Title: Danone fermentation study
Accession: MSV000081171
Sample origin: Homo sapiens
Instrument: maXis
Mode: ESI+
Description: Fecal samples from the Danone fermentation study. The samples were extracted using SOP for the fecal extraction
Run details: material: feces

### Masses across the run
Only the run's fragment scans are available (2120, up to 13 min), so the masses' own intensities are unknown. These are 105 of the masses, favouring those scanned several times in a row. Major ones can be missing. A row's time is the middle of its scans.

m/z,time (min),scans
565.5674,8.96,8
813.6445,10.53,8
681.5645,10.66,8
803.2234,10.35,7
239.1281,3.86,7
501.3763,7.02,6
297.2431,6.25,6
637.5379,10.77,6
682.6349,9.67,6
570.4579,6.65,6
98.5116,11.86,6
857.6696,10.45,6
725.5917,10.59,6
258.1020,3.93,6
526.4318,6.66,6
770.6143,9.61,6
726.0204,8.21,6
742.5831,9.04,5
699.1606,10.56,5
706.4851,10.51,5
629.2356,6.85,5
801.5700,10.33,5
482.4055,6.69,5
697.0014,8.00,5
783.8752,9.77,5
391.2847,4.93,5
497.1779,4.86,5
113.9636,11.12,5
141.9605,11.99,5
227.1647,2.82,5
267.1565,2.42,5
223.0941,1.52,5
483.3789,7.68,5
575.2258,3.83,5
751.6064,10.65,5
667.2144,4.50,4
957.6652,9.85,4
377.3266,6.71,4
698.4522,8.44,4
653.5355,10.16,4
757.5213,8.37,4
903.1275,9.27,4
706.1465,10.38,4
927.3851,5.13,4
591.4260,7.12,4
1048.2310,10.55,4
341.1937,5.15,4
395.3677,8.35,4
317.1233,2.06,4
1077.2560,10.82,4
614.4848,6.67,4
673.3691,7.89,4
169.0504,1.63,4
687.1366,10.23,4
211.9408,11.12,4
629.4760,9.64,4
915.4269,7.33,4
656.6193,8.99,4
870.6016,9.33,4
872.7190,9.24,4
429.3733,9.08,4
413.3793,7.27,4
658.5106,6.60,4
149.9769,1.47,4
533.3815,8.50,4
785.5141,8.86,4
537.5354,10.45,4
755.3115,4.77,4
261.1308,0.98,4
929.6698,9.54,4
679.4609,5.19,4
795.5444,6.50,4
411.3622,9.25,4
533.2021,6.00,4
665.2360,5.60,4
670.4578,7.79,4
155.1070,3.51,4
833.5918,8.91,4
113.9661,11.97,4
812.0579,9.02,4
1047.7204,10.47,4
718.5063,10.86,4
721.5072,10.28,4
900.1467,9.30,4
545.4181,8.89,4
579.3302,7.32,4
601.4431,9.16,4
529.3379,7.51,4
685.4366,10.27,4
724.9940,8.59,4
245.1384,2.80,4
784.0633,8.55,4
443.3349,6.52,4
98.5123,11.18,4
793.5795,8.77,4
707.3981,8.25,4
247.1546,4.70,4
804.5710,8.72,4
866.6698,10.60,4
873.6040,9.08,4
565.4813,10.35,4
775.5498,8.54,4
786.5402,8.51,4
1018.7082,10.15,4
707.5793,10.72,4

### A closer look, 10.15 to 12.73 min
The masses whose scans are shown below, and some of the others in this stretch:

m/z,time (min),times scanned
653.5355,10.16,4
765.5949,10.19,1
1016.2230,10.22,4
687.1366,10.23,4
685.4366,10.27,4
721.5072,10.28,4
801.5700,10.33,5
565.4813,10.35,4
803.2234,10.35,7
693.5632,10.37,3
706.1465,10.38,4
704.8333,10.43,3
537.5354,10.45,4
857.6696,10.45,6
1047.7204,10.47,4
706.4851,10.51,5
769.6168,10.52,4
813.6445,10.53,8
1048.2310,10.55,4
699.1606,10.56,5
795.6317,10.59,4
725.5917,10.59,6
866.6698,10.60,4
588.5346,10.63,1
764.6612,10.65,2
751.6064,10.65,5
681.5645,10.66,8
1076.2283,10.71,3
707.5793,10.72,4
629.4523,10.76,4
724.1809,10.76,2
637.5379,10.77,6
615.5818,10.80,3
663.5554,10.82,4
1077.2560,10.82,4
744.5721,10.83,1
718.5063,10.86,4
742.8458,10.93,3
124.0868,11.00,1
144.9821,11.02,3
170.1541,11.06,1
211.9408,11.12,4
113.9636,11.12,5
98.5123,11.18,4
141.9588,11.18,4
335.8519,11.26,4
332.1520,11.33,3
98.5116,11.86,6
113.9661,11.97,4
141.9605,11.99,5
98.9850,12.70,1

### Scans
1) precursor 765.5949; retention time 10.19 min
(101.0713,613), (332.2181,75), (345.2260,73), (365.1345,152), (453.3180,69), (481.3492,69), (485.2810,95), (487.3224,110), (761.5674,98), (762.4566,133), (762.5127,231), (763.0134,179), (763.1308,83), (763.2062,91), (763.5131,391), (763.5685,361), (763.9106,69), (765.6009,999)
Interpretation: Low-mass fragments fit 101.0713 C4H9N2O+.

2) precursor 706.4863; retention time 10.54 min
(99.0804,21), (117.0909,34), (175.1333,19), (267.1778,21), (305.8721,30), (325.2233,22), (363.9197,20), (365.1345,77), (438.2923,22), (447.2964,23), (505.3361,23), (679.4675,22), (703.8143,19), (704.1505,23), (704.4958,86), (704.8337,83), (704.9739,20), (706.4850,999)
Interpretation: No annotation.

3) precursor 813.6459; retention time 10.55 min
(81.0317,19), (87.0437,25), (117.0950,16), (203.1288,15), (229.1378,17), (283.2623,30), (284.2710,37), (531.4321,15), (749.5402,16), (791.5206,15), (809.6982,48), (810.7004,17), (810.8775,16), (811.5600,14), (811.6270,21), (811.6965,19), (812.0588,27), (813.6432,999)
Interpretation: Low-mass fragments fit 87.0437 C4H7O2+.

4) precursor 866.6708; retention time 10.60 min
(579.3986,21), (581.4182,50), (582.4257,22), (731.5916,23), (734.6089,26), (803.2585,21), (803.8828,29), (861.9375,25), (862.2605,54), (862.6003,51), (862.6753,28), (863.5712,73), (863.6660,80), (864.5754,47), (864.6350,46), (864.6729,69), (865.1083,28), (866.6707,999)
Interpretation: Ion formula probably C48H93NNaO10+. This ion alone may not settle the call.

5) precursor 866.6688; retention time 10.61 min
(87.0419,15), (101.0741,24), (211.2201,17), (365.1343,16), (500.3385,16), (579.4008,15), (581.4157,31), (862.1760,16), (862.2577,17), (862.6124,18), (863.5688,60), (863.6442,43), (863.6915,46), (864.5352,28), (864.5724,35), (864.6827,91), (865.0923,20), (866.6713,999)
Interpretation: Ion formula probably C48H93NNaO10+. This ion alone may not settle the call.

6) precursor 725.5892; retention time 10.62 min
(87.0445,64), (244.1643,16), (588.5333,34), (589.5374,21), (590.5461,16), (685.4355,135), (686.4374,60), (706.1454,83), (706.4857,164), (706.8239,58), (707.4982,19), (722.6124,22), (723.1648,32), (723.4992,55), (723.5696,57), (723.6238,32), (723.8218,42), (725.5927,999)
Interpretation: Low-mass fragments fit 87.0445 C4H7O2+.

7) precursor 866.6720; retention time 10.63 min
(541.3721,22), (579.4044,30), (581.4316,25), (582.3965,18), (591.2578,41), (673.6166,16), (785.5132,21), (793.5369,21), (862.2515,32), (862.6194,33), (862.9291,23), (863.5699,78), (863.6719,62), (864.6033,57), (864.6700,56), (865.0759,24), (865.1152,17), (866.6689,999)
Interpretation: Ion formula probably C48H93NNaO10+. This ion alone may not settle the call.

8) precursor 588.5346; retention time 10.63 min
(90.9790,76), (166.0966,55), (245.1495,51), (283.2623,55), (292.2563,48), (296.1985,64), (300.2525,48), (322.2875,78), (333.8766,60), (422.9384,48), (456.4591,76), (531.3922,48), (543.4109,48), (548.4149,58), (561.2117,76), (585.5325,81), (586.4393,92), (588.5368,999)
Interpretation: Ion formula probably C36H71NNaO3+. This ion alone may not settle the call.

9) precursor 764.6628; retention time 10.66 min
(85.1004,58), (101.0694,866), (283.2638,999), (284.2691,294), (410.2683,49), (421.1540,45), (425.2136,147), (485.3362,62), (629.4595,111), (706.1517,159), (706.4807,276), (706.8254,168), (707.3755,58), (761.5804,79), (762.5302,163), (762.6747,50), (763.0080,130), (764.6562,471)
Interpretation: Tentatively CCCCCCCCCCCCCCCC(=O)OCCOCCOCCOCCOCCOCCOCCOCCCCCCCCCCCCC or a related isomer (C43H86O9, [M+NH4]+).

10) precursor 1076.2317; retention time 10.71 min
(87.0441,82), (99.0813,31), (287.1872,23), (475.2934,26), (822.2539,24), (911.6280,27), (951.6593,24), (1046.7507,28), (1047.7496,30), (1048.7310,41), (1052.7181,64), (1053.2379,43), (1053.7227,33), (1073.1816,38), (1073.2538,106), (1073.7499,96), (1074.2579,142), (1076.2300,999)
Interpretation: Low-mass fragments fit 99.0813 C6H11O+, 87.0441 C4H7O2+.

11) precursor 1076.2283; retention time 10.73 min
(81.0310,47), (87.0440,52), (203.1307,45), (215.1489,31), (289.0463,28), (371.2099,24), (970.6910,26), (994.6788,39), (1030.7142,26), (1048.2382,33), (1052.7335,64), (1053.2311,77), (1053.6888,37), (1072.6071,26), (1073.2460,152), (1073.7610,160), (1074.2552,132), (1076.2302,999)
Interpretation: Precursor loses CO to 1048.2382. Low-mass fragments fit 87.0440 C4H7O2+.

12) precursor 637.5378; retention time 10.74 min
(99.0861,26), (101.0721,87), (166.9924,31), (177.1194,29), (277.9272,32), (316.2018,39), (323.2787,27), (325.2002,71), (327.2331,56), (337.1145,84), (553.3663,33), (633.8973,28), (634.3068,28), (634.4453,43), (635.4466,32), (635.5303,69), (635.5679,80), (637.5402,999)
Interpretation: Reads as inorganic or metal-containing ion. A better scan would help confirm this. (p = 0.78)

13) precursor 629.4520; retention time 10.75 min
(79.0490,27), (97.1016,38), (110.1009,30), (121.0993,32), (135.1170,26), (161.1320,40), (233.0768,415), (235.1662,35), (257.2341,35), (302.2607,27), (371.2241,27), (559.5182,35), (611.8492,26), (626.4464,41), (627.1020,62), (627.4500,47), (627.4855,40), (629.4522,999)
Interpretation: Ion formula probably C37H61N2O6+. A better scan would help confirm this. (p = 0.77).
Peak formulas, by exact mass:
  629.4522 C37H61N2O6+ (precursor)
  371.2241 C23H31O4+
  235.1662 C10H23N2O4+
  233.0768 C8H13N2O6+
  161.1320 C12H17+
  135.1170 C10H15+
  97.1016 C7H13+

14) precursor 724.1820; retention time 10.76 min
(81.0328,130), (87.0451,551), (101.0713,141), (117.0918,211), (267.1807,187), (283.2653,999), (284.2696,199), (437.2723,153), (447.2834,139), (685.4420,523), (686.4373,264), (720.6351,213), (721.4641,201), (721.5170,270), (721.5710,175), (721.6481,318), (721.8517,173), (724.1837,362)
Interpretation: Low-mass fragments fit 117.0918 C6H13O2+, 101.0713 C4H9N2O+, 87.0451 C4H7O2+.

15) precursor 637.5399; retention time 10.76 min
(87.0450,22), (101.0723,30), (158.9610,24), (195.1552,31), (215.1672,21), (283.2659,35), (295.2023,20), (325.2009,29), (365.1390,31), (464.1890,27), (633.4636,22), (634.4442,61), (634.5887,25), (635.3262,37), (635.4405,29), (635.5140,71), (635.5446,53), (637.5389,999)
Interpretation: Reads as inorganic or metal-containing ion. A better scan would help confirm this. (p = 0.77)

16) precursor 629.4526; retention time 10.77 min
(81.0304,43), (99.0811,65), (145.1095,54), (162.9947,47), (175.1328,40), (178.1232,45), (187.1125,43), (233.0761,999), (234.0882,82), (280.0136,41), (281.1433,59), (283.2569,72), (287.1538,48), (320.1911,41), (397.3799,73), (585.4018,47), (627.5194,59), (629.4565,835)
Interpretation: Ion formula probably C37H61N2O6+. A better scan would help confirm this. (p = 0.78).
Peak formulas, by exact mass:
  629.4565 C37H61N2O6+ (precursor)
  397.3799 C24H49N2O2+
  287.1538 C20H19N2+
  233.0761 C8H13N2O6+
  187.1125 C13H15O+
  178.1232 C11H16NO+
  99.0811 C6H11O+

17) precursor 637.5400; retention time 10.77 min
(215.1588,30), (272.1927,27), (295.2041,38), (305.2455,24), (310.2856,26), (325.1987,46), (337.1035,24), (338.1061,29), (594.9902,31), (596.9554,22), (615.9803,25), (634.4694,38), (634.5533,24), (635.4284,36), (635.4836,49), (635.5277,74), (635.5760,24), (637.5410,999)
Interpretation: Reads as inorganic or metal-containing ion. A better scan would help confirm this. (p = 0.73)

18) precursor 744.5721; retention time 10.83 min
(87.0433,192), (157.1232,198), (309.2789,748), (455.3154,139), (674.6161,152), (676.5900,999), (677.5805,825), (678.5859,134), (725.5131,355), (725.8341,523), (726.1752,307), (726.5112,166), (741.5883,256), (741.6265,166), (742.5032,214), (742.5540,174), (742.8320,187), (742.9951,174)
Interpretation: Low-mass fragments fit 157.1232 C9H17O2+, 87.0433 C4H7O2+.

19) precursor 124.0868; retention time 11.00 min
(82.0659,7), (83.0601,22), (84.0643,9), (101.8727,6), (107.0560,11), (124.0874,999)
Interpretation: Composition C6H10N3+; not identified further. (p = 1.00).
Peak formulas, by exact mass:
  124.0874 C6H10N3+ (precursor)
  83.0601 C4H7N2+ loss of C2H3N
  82.0659 C5H8N+ loss of CH2N2

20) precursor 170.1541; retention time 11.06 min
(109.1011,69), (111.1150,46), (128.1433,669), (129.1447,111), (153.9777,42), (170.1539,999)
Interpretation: C10H20NO+; most likely C10H19NO as [M+H]+. No structure assigned. (p = 0.95).
Candidates for C10H19NO [M+H]+, with the chance of each:
  N-oct-7-enylacetamide, C=CCCCCCCNC(C)=O, p=11%
  none of these, p=89%
Peak formulas, by exact mass:
  170.1539 C10H20NO+ (precursor)
  128.1433 C8H18N+ loss of C2H2O
  109.1011 C8H13+ loss of C2H7NO

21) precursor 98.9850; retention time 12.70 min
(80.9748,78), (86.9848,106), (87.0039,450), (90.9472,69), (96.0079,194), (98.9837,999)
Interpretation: Precursor loses H2O to 80.9748.

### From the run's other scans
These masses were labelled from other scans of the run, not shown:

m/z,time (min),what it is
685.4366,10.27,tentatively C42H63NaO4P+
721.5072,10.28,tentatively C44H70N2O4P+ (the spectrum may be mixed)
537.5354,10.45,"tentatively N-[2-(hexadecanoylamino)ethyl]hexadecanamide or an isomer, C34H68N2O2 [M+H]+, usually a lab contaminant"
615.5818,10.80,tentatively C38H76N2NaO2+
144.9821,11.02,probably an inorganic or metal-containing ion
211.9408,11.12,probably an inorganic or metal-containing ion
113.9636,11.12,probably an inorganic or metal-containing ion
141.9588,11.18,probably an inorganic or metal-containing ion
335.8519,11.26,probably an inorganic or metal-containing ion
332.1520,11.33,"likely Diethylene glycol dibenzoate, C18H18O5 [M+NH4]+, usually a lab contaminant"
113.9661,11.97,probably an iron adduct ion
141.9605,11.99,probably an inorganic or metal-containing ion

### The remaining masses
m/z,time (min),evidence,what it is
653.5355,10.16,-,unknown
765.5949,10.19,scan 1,unknown
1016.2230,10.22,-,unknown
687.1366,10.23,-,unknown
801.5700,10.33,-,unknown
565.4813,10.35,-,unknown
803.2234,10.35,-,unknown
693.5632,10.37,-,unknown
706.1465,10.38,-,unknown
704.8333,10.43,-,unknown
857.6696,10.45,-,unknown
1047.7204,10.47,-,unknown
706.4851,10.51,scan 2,unknown
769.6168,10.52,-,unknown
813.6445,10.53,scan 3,unknown
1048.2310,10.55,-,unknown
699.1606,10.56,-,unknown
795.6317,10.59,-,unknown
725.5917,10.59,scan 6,unknown
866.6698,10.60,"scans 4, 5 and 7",tentatively C48H93NNaO10+
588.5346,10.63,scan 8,tentatively C36H71NNaO3+
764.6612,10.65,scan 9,"tentatively CCCCCCCCCCCCCCCC(=O)OCCOCCOCCOCCOCCOCCOCCOCCCCCCCCCCCCC or an isomer, C43H86O9 [M+NH4]+, usually a lab contaminant"
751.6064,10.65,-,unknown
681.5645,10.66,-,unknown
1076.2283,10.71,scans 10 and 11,unknown
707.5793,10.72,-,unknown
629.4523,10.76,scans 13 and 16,tentatively C37H61N2O6+
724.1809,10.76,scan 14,unknown
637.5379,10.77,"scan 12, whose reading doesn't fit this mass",unknown
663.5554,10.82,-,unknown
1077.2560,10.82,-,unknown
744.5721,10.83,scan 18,unknown
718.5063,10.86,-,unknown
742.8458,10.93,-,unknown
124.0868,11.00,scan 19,C6H10N3+
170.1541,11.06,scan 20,probably C10H19NO [M+H]+
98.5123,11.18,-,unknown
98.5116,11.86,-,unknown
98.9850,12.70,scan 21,unknown